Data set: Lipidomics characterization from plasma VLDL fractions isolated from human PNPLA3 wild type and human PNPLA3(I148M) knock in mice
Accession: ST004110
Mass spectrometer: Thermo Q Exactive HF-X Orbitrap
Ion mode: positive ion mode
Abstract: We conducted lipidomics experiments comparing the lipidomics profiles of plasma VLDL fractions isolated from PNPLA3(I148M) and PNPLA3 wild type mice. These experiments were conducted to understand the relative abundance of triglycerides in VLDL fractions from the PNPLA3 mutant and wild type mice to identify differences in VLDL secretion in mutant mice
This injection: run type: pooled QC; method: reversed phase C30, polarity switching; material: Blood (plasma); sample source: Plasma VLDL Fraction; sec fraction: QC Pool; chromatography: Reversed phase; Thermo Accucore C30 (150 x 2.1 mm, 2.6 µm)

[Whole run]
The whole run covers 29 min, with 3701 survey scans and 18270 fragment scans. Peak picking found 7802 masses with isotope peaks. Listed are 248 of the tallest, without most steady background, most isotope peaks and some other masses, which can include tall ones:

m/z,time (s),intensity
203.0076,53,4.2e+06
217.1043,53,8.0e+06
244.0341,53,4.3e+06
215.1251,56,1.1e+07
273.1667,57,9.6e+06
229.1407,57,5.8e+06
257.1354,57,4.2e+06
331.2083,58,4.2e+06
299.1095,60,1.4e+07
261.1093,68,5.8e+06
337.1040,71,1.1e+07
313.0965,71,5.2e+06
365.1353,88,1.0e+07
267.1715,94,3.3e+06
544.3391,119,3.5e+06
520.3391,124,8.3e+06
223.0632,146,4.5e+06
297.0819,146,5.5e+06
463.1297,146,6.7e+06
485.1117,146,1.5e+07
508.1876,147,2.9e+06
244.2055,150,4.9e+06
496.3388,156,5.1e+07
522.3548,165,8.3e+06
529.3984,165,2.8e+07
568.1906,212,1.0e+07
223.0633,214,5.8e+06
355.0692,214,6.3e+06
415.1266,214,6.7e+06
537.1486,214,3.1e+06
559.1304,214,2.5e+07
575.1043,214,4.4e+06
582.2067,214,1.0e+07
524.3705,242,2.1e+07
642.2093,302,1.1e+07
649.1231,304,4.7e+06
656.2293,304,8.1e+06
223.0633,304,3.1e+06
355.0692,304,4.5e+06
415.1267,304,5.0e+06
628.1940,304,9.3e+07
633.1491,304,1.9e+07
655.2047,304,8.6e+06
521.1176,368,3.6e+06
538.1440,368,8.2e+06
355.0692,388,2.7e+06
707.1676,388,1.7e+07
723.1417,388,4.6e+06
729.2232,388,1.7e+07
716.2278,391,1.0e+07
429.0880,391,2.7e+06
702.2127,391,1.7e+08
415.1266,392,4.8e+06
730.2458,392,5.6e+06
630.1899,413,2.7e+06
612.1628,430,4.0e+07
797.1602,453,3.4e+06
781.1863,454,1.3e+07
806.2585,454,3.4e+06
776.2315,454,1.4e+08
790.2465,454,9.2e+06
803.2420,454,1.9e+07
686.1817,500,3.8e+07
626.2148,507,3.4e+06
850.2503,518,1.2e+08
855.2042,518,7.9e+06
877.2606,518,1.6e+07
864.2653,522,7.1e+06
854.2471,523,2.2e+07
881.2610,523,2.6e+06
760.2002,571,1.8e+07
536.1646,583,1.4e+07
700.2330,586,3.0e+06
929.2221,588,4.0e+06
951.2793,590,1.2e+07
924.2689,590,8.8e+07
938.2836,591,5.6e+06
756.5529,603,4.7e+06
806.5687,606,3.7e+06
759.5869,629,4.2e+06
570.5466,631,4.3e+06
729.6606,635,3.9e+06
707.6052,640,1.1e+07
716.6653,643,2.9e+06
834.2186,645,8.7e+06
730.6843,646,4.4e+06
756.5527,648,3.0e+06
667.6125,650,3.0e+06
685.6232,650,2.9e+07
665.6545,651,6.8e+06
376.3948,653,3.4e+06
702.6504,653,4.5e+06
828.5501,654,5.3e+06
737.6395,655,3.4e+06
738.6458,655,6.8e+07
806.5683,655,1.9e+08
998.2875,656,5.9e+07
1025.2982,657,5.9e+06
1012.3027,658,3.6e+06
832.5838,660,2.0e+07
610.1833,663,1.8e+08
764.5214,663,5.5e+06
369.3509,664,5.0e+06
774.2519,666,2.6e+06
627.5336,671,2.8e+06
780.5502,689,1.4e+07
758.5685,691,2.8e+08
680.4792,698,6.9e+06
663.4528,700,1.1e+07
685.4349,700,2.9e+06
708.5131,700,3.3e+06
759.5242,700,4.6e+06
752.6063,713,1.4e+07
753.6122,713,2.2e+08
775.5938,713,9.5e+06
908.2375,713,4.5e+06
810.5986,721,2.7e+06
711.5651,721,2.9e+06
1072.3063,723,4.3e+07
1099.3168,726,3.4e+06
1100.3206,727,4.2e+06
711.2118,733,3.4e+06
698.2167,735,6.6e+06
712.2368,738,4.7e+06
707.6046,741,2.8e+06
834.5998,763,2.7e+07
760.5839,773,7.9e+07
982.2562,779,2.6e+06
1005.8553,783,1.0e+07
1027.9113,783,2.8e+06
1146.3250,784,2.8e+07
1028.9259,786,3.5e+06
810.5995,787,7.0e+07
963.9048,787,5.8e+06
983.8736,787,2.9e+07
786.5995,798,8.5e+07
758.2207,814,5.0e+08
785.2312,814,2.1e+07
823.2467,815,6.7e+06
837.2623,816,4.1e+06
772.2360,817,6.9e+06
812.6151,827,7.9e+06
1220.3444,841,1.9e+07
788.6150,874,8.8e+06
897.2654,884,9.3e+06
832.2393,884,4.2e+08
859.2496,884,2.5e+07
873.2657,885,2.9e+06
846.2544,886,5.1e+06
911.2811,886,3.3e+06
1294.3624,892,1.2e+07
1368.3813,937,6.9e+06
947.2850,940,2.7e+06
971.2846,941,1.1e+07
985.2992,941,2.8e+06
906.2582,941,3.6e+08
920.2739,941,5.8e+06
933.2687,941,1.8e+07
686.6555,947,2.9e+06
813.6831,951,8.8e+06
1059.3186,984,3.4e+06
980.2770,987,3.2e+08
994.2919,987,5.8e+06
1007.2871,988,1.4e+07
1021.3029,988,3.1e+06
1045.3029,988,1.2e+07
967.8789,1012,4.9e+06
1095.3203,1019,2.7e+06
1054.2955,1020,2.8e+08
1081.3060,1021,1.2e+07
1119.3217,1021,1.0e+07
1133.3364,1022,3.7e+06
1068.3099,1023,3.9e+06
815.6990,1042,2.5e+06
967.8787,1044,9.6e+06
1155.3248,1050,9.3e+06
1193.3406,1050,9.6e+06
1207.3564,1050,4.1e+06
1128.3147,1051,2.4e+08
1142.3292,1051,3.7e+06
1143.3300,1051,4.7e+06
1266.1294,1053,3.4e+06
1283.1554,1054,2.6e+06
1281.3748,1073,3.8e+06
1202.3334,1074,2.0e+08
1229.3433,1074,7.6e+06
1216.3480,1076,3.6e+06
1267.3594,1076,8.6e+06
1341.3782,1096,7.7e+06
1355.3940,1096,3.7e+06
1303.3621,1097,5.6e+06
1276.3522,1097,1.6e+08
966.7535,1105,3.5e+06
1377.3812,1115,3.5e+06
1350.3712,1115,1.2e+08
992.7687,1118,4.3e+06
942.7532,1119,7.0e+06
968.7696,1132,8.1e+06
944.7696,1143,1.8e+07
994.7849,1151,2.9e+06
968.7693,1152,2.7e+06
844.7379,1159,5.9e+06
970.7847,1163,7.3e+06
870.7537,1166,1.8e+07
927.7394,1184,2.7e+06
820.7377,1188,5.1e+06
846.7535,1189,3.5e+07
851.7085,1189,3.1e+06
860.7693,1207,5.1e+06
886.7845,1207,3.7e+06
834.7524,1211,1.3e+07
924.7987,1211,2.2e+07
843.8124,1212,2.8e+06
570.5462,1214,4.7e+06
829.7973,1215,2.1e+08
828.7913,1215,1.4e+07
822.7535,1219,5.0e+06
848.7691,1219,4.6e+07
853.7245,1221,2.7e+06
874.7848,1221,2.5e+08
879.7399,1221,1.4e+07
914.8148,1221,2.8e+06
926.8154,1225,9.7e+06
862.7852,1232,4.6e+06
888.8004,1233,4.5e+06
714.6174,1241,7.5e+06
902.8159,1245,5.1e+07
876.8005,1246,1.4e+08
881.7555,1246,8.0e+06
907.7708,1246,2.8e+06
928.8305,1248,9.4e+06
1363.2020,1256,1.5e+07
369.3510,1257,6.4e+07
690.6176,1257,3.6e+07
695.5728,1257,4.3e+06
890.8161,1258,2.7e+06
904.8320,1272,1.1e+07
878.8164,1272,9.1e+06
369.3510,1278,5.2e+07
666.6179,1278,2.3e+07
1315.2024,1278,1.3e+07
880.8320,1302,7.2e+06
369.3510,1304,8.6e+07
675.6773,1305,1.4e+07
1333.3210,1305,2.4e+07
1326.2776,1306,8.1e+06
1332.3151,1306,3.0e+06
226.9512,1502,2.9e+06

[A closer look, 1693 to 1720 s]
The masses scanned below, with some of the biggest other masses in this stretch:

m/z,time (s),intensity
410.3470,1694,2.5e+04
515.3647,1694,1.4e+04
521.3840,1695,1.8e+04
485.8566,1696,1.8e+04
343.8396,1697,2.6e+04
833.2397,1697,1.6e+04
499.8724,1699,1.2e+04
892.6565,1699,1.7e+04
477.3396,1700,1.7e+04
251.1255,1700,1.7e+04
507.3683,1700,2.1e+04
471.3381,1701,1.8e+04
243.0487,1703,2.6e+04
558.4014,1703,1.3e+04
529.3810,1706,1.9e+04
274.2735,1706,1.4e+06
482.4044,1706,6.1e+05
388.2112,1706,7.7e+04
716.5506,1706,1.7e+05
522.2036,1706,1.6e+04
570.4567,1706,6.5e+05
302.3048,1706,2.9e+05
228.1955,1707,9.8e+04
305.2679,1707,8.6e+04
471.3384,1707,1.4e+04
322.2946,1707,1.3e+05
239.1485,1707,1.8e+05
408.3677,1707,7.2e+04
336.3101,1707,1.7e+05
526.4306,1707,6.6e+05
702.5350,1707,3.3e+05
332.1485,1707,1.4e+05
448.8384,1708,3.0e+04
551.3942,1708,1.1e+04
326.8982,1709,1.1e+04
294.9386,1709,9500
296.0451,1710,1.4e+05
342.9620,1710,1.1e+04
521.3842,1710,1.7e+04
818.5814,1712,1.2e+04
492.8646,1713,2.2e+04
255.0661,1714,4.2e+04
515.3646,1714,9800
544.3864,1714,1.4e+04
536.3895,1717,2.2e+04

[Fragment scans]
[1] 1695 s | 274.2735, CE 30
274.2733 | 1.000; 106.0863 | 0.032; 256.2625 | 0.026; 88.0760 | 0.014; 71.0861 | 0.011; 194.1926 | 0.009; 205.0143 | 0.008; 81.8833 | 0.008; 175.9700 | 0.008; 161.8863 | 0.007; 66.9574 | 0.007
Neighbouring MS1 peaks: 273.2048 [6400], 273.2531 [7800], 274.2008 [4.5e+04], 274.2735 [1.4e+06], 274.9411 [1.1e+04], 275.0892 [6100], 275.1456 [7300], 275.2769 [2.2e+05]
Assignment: Tentatively Lauryldiethanolamine, CCCCCCCCCCCCN(CCO)CCO or a related isomer (C16H35NO2, [M+H]+).

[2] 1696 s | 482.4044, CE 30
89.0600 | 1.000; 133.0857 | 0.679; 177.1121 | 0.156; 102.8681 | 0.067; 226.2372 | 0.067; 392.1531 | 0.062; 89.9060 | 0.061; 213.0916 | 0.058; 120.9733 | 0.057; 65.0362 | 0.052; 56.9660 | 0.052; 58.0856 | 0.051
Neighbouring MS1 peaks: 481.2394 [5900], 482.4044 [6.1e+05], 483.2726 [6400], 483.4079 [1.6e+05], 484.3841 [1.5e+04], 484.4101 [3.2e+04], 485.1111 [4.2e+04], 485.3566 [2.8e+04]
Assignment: Likely formula C25H52O7 ([M+NH4]+, ion C25H56NO7+). Estimated probability 0.84. Class: Organooxygen compounds.
Structure candidates for C25H52O7 [M+NH4]+, most likely first:
  CCCCCCCCCCCCCOCCOCCOCCOCCOCCOCCO: 27%
  CCCCCCCCCCCC(C)OCCOCCOCCOCCOCCOCCO (in silico): 8%
  none of these: 65%

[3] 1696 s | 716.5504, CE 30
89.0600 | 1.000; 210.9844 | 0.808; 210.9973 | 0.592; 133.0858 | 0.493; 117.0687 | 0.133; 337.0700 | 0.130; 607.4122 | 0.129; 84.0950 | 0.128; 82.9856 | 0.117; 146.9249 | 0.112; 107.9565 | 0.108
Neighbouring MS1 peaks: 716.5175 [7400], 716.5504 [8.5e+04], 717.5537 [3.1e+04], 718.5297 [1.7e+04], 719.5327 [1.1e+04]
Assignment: Low-mass fragments fit 133.0858 C6H13O3+, 89.0600 C4H9O2+. Commonly read as 133.0858 (polyethylene glycol unit), 89.0600 (polyethylene glycol unit), though other structures fit.

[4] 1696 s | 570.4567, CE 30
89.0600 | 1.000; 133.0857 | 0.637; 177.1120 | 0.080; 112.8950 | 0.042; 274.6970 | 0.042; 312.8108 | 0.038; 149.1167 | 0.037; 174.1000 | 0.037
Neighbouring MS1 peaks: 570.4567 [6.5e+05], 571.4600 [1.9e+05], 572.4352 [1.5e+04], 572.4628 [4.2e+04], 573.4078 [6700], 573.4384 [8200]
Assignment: Likely formula C29H60O9 ([M+NH4]+, ion C29H64NO9+). Estimated probability 0.94. Class: Organooxygen compounds.
Structure candidates for C29H60O9 [M+NH4]+, most likely first:
  CCCCCCCCCCCC(C)OCCOCCOCCOCCOCCOCCOCCOCCO: 26%
  CCCCCCCCCCCCCOCCOCCOCCOCCOCCOCCOCCOCCO: 14%
  CCCCCCCCCCC(CC)OCCOCCOCCOCCOCCOCCOCCOCCO (in silico): 4%
  CCCCCCC(CCCCCC)OCCOCCOCCOCCOCCOCCOCCOCCO (in silico): 3%
  none of these: 53%
Assigned peaks:
  177.1120 = C8H17O4+
  133.0857 = C6H13O3+
  89.0600 = C4H9O2+

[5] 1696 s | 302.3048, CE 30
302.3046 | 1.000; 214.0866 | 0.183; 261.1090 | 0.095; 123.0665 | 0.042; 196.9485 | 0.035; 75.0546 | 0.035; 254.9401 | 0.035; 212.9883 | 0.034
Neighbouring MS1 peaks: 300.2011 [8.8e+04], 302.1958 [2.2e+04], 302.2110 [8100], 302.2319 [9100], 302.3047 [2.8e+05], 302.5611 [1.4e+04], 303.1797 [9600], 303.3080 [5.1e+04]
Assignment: Tentative composition C18H40NO2+.

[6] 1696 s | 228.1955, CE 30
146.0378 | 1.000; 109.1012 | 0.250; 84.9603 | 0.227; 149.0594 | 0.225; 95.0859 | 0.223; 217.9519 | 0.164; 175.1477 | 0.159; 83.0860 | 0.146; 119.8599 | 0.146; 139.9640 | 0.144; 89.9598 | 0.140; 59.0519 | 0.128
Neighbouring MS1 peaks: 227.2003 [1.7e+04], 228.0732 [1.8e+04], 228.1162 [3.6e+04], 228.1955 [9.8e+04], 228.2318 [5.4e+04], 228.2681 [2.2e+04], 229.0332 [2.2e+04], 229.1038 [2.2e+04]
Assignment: Tentative composition C13H26NO2+. The call may need more than this one scan. Some main peaks are unassigned, so the spectrum may be mixed. The spectrum may be mixed.

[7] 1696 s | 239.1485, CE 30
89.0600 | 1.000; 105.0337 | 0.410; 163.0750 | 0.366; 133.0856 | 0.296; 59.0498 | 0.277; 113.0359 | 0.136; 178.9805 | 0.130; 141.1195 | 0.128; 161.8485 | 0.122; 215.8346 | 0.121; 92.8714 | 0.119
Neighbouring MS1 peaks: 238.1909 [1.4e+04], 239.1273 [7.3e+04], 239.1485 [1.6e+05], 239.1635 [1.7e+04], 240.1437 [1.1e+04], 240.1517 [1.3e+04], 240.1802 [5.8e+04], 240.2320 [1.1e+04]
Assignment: Tentatively pentaethylene glycol, OCCOCCOCCOCCOCCO or a related isomer (C10H22O6, [M+H]+). A better scan would help confirm this. Estimated probability 0.59.
Structure candidates for C10H22O6 [M+H]+, most likely first:
  pentaethylene glycol, OCCOCCOCCOCCOCCO: 43%
  none of these: 57%
Assigned peaks:
  133.0856 = C6H13O3+
  105.0337 = C7H5O+
  89.0600 = C4H9O2+
  59.0498 = C3H7O+

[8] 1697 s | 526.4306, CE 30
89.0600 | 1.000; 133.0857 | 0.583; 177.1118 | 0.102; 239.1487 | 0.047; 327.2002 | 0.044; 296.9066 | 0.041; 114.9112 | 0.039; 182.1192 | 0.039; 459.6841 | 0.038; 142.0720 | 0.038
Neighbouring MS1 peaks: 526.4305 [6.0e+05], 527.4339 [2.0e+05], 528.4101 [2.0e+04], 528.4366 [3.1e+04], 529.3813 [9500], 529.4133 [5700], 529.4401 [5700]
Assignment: Likely formula C27H56O8 ([M+NH4]+, ion C27H60NO8+). Estimated probability 0.97. Class: Organooxygen compounds.
Structure candidates for C27H56O8 [M+NH4]+, most likely first:
  CCCCCCCCCCCCCOCCOCCOCCOCCOCCOCCOCCO: 19%
  CCCCCCCCCCCC(C)OCCOCCOCCOCCOCCOCCOCCO (in silico): 10%
  none of these: 71%
Assigned peaks:
  239.1487 = C10H23O6+

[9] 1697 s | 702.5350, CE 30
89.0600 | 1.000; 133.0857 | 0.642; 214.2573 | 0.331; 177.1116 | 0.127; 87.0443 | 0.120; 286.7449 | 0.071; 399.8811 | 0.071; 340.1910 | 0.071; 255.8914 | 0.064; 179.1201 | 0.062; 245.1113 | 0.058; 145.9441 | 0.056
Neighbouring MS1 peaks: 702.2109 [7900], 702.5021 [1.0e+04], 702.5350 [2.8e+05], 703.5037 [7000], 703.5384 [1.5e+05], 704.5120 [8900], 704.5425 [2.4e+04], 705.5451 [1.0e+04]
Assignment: Likely formula C35H72O12 ([M+NH4]+, ion C35H76NO12+). Estimated probability 0.78. Class: Organooxygen compounds.
Structure candidates for C35H72O12 [M+NH4]+, most likely first:
  CCCCCCCCCCCCCOCCOCCOCCOCCOCCOCCOCCOCCOCCOCCOCCO: 30%
  CC(C)CCCCCCCCCCOCCOCCOCCOCCOCCOCCOCCOCCOCCOCCOCCO: 3%
  none of these: 67%
Assigned peaks:
  177.1116 = C8H17O4+
  133.0857 = C6H13O3+
  89.0600 = C4H9O2+
  87.0443 = C4H7O2+

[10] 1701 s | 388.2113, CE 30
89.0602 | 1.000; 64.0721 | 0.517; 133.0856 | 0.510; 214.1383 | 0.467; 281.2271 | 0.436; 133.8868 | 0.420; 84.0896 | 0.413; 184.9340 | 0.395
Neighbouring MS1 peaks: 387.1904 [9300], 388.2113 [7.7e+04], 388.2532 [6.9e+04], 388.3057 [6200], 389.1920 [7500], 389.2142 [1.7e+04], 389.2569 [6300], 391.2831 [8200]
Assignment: Tentative composition C22H30NO5+. Some main peaks are unassigned, so the spectrum may be mixed.

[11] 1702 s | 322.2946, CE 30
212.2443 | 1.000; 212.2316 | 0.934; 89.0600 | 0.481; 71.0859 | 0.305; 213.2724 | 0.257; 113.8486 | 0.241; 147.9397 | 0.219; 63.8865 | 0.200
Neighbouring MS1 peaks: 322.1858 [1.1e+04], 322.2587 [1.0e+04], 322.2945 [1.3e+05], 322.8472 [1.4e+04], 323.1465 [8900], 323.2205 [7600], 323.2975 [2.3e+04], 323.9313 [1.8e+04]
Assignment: Low-mass fragments fit 89.0600 C4H9O2+, 71.0859 C5H11+. Commonly read as 89.0600 (polyethylene glycol unit), though other structures fit.

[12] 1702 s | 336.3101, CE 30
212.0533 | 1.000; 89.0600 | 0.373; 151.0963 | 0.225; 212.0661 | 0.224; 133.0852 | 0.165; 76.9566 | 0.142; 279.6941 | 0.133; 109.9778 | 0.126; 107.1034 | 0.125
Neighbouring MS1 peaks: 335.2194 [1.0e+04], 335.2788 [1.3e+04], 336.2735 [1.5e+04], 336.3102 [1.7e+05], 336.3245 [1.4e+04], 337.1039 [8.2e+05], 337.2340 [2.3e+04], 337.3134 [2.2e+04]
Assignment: Tentative composition C18H42NO4+. The call may need more than this one scan. Some main peaks are unassigned, so the spectrum may be mixed.

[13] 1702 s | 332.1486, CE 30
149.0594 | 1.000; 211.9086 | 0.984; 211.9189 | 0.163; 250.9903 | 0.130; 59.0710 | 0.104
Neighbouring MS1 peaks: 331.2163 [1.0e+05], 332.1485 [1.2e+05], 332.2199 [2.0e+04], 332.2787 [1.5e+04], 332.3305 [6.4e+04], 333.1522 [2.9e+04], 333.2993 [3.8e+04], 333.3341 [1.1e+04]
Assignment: The ion is C18H22NO5+.

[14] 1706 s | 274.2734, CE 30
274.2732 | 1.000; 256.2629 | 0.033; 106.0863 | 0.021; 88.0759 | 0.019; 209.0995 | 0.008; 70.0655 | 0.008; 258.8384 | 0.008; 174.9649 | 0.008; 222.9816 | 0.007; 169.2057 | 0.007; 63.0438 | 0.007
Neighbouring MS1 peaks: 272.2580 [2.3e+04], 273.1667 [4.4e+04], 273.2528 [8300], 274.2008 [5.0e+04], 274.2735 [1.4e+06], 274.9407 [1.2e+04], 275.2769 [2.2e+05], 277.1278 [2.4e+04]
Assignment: The ion is C16H36NO2+. Estimated probability 1.00.
Structure candidates, most likely first:
  Lauryldiethanolamine, CCCCCCCCCCCCN(CCO)CCO as [M+H]+: 45%
  Palmitic acid, CCCCCCCCCCCCCCCC(=O)O as [M+NH4]+: 6%
  none of these: 49%
Assigned peaks:
  274.2732 = C16H36NO2+ (precursor)
  256.2629 = C16H34NO+ (loss of H2O)
  106.0863 = C4H12NO2+
  88.0759 = C4H10NO+
  70.0655 = C4H8N+
  63.0438 = C2H7O2+

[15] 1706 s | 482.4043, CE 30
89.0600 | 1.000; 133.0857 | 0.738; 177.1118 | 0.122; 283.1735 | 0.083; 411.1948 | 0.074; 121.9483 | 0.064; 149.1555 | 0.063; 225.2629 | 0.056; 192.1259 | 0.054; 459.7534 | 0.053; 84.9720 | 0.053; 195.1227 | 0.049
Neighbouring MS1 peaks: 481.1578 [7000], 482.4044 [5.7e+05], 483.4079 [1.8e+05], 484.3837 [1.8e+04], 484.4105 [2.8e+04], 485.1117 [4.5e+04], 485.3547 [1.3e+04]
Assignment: Likely formula C25H52O7 ([M+NH4]+, ion C25H56NO7+). Estimated probability 0.86. Class: Organooxygen compounds.
Structure candidates for C25H52O7 [M+NH4]+, most likely first:
  CCCCCCCCCCCCCOCCOCCOCCOCCOCCOCCO: 27%
  CCCCCCCCCCCC(C)OCCOCCOCCOCCOCCOCCO (in silico): 8%
  none of these: 65%
Assigned peaks:
  195.1227 = C8H19O5+

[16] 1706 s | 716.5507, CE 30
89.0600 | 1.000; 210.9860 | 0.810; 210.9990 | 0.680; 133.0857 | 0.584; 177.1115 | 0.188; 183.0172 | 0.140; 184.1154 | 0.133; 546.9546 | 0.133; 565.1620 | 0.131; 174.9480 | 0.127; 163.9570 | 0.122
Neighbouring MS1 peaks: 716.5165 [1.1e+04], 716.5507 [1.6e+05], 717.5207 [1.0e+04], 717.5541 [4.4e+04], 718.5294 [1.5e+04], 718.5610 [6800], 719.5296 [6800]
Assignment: Tentative composition C36H78NO12+. The call may need more than this one scan.

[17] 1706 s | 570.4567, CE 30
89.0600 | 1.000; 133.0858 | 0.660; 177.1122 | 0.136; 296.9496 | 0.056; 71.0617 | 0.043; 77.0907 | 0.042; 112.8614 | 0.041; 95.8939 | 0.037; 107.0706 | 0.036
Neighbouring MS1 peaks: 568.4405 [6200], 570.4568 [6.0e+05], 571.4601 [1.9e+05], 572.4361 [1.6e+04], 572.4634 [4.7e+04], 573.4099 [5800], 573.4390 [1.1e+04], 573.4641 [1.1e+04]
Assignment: Likely formula C29H60O9 ([M+NH4]+, ion C29H64NO9+). Estimated probability 0.93. Class: Organooxygen compounds.
Structure candidates for C29H60O9 [M+NH4]+, most likely first:
  CCCCCCCCCCCC(C)OCCOCCOCCOCCOCCOCCOCCOCCO: 26%
  CCCCCCCCCCCCCOCCOCCOCCOCCOCCOCCOCCOCCO: 14%
  CCCCCCCCCCC(CC)OCCOCCOCCOCCOCCOCCOCCOCCO (in silico): 4%
  CCCCCCC(CCCCCC)OCCOCCOCCOCCOCCOCCOCCOCCO (in silico): 3%
  none of these: 53%
Assigned peaks:
  177.1122 = C8H17O4+
  133.0858 = C6H13O3+
  89.0600 = C4H9O2+

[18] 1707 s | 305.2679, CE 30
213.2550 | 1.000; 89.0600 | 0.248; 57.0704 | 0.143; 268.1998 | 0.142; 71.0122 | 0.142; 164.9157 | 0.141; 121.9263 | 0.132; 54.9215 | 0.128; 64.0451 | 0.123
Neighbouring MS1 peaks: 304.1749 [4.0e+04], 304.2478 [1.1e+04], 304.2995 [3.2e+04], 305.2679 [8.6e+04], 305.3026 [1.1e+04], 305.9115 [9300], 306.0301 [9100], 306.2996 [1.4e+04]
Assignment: Low-mass fragments fit 89.0600 C4H9O2+, 57.0704 C4H9+. Commonly read as 89.0600 (polyethylene glycol unit), though other structures fit.

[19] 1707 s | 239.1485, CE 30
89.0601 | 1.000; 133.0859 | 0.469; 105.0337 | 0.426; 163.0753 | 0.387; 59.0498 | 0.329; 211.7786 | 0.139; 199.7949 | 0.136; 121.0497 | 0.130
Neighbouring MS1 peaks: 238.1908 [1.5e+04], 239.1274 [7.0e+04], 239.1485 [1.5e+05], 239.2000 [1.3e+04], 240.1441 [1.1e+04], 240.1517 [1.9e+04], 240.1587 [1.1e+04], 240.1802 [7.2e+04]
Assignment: Tentatively pentaethylene glycol, OCCOCCOCCOCCOCCO or a related isomer (C10H22O6, [M+H]+). Estimated probability 0.61.
Structure candidates for C10H22O6 [M+H]+, most likely first:
  pentaethylene glycol, OCCOCCOCCOCCOCCO: 26%
  none of these: 74%
Assigned peaks:
  133.0859 = C6H13O3+
  121.0497 = C4H9O4+
  105.0337 = C7H5O+
  89.0601 = C4H9O2+
  59.0498 = C3H7O+

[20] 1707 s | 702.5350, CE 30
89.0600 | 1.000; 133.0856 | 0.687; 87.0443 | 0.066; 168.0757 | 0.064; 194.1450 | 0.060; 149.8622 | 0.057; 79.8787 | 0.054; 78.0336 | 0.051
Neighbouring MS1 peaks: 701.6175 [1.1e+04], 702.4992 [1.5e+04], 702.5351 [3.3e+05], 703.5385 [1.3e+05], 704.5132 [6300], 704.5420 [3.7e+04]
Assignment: Tentative composition C35H76NO12+. Estimated probability 0.58.
Structure candidates for C35H72O12 [M+NH4]+, most likely first:
  CCCCCCCCCCCCCOCCOCCOCCOCCOCCOCCOCCOCCOCCOCCOCCO: 22%
  none of these: 78%
Assigned peaks:
  133.0856 = C6H13O3+
  89.0600 = C4H9O2+
  87.0443 = C4H7O2+

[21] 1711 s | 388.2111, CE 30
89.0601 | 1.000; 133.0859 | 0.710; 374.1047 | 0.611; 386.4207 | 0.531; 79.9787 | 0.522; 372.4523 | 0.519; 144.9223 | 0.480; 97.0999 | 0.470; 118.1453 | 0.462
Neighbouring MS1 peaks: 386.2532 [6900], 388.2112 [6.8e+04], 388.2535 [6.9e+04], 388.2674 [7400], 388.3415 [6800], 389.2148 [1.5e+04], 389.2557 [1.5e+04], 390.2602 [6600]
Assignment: Tentative composition C22H30NO5+. Some main peaks are unassigned, so the spectrum may be mixed. The spectrum may be mixed.

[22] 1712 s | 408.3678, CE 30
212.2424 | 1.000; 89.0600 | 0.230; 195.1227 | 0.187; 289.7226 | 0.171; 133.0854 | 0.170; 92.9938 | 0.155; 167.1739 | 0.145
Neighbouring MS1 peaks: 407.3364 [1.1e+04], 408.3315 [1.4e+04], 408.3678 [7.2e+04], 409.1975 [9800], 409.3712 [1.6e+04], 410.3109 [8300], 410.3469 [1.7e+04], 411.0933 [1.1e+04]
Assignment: Tentative composition C22H50NO5+. The call may need more than this one scan. Some main peaks are unassigned, so the spectrum may be mixed.

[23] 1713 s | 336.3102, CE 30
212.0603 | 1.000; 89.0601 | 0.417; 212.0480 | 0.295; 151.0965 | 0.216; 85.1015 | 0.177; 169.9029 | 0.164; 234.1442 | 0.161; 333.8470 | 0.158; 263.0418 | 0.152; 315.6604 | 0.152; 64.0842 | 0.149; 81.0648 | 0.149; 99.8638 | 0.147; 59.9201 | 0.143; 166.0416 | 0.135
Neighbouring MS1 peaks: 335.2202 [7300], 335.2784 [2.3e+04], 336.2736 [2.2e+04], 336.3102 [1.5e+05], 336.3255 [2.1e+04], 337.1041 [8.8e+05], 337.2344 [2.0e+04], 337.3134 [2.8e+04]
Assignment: Tentative composition C18H42NO4+. Another ion of the same compound would help confirm this. Some main peaks are unassigned, so the spectrum may be mixed.

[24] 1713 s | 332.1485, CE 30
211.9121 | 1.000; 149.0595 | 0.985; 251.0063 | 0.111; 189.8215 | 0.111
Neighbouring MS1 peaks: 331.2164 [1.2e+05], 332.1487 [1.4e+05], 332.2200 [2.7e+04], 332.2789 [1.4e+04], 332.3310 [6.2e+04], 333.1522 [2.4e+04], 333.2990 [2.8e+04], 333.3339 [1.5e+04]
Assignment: Tentative composition C18H22NO5+.

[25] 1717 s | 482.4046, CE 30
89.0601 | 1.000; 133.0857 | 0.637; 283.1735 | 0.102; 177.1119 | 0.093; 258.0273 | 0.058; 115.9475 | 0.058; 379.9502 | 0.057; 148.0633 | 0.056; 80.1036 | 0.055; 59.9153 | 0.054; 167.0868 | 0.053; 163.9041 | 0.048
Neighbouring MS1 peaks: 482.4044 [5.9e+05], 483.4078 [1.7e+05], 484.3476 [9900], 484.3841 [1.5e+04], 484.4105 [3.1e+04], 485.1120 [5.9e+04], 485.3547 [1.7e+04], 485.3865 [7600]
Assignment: Likely formula C25H52O7 ([M+NH4]+, ion C25H56NO7+). Estimated probability 0.84. Class: Organooxygen compounds. A better scan would help confirm this.
Structure candidates for C25H52O7 [M+NH4]+, most likely first:
  CCCCCCCCCCCCCOCCOCCOCCOCCOCCOCCO: 22%
  CCCCCCCCCCCC(C)OCCOCCOCCOCCOCCOCCO (in silico): 6%
  none of these: 72%

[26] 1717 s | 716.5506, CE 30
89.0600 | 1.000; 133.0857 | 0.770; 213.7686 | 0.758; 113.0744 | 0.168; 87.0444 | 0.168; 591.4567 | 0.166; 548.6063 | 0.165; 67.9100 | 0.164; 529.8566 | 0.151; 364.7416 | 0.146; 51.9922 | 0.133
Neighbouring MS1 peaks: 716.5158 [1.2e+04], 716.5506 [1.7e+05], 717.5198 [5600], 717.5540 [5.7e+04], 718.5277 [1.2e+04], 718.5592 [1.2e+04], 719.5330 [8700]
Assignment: Tentative composition C36H78NO12+. Estimated probability 0.56.
Assigned peaks:
  133.0857 = C6H13O3+
  89.0600 = C4H9O2+
  87.0444 = C4H7O2+

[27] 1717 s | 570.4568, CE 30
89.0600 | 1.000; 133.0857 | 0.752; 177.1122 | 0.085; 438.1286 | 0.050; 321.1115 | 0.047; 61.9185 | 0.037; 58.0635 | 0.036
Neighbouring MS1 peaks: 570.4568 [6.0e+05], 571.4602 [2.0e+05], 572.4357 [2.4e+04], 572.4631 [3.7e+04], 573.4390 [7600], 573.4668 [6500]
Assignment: Likely formula C29H60O9 ([M+NH4]+, ion C29H64NO9+). Estimated probability 0.94. Class: Organooxygen compounds.
Structure candidates for C29H60O9 [M+NH4]+, most likely first:
  CCCCCCCCCCCC(C)OCCOCCOCCOCCOCCOCCOCCOCCO: 26%
  CCCCCCCCCCCCCOCCOCCOCCOCCOCCOCCOCCOCCO: 14%
  CCCCCCCCCCC(CC)OCCOCCOCCOCCOCCOCCOCCOCCO (in silico): 4%
  CCCCCCC(CCCCCC)OCCOCCOCCOCCOCCOCCOCCOCCO (in silico): 3%
  none of these: 53%
Assigned peaks:
  177.1122 = C8H17O4+
  133.0857 = C6H13O3+
  89.0600 = C4H9O2+

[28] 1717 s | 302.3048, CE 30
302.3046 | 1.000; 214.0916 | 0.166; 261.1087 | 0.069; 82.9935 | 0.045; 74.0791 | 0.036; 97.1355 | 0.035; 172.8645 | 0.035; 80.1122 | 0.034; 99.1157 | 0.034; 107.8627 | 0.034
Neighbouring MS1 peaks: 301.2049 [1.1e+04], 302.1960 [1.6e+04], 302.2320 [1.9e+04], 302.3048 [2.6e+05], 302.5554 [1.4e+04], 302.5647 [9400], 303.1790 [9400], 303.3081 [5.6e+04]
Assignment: Tentative composition C18H40NO2+.

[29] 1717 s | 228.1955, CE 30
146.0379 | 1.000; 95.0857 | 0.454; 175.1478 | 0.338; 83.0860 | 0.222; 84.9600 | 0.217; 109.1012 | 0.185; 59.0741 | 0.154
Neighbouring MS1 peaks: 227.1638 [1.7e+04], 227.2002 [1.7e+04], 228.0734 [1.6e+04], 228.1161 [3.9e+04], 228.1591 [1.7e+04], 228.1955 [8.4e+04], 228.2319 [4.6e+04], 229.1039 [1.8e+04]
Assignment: The ion is C13H26NO2+. The spectrum may be mixed.

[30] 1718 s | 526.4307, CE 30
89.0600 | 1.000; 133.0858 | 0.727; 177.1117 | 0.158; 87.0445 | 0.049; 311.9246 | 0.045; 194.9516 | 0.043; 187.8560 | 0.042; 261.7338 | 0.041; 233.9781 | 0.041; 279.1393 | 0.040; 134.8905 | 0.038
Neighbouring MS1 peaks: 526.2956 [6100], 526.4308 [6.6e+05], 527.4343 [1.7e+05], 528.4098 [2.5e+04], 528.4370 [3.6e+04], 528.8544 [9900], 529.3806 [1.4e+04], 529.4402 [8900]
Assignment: Likely formula C27H56O8 ([M+NH4]+, ion C27H60NO8+). Estimated probability 0.95. Class: Organooxygen compounds.
Structure candidates for C27H56O8 [M+NH4]+, most likely first:
  CCCCCCCCCCCCCOCCOCCOCCOCCOCCOCCOCCO: 19%
  CCCCCCCCCCCC(C)OCCOCCOCCOCCOCCOCCOCCO (in silico): 10%
  none of these: 71%
Assigned peaks:
  87.0445 = C4H7O2+

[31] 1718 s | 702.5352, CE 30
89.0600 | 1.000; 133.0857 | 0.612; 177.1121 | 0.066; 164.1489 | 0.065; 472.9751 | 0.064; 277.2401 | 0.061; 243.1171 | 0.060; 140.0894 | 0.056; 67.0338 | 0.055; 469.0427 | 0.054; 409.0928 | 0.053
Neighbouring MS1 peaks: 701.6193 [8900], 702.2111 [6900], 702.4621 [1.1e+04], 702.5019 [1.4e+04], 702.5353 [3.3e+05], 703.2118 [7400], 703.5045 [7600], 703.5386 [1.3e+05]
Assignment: Tentatively CCCCCCCCCCCCCOCCOCCOCCOCCOCCOCCOCCOCCOCCOCCOCCO or a related isomer (C35H72O12, [M+NH4]+). Estimated probability 0.51. Class: Organooxygen compounds.
Structure candidates for C35H72O12 [M+NH4]+, most likely first:
  CCCCCCCCCCCCCOCCOCCOCCOCCOCCOCCOCCOCCOCCOCCOCCO: 27%
  CC(C)CCCCCCCCCCOCCOCCOCCOCCOCCOCCOCCOCCOCCOCCOCCO: 4%
  none of these: 69%
Assigned peaks:
  243.1171 = C19H15+
  177.1121 = C8H17O4+
  133.0857 = C6H13O3+
  89.0600 = C4H9O2+

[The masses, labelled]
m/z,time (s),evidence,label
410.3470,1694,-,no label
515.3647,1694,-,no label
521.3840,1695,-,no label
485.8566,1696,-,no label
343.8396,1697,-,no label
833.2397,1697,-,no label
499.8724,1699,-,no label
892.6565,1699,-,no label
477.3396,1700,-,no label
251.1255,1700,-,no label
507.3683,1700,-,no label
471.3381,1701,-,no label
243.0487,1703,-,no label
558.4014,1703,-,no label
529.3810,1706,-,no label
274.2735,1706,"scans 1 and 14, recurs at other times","tentatively Lauryldiethanolamine or an isomer, C16H35NO2 [M+H]+, usually a lab contaminant (perhaps background, or a peak's tail)"
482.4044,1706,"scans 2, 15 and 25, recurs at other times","probably C25H52O7 [M+NH4]+ (perhaps background, or a peak's tail)"
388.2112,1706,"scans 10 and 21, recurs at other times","tentatively C22H30NO5+ (the spectrum may be mixed) (perhaps background, or a peak's tail)"
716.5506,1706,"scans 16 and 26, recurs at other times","tentatively C36H78NO12+ (perhaps background, or a peak's tail)"
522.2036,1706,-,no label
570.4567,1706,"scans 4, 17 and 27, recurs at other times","probably C29H60O9 [M+NH4]+ (perhaps background, or a peak's tail)"
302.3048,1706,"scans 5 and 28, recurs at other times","tentatively C18H40NO2+ (perhaps background, or a peak's tail)"
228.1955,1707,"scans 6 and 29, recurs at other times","tentatively C13H26NO2+ (the spectrum may be mixed) (perhaps background, or a peak's tail)"
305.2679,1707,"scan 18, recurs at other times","no label (perhaps background, or a peak's tail)"
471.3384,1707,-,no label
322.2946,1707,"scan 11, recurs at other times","no label (perhaps background, or a peak's tail)"
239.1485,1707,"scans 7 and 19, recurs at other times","tentatively pentaethylene glycol or an isomer, C10H22O6 [M+H]+, usually a lab contaminant (perhaps background, or a peak's tail)"
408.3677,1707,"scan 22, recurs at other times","tentatively C22H50NO5+ (the spectrum may be mixed) (perhaps background, or a peak's tail)"
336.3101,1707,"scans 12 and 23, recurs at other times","tentatively C18H42NO4+ (the spectrum may be mixed) (perhaps background, or a peak's tail)"
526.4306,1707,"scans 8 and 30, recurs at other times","probably C27H56O8 [M+NH4]+ (perhaps background, or a peak's tail)"
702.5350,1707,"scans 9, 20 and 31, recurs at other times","tentatively CCCCCCCCCCCCCOCCOCCOCCOCCOCCOCCOCCOCCOCCOCCOCCO or an isomer, C35H72O12 [M+NH4]+, usually a lab contaminant (perhaps background, or a peak's tail)"
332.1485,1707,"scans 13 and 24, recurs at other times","probably C18H22NO5+ (perhaps background, or a peak's tail)"
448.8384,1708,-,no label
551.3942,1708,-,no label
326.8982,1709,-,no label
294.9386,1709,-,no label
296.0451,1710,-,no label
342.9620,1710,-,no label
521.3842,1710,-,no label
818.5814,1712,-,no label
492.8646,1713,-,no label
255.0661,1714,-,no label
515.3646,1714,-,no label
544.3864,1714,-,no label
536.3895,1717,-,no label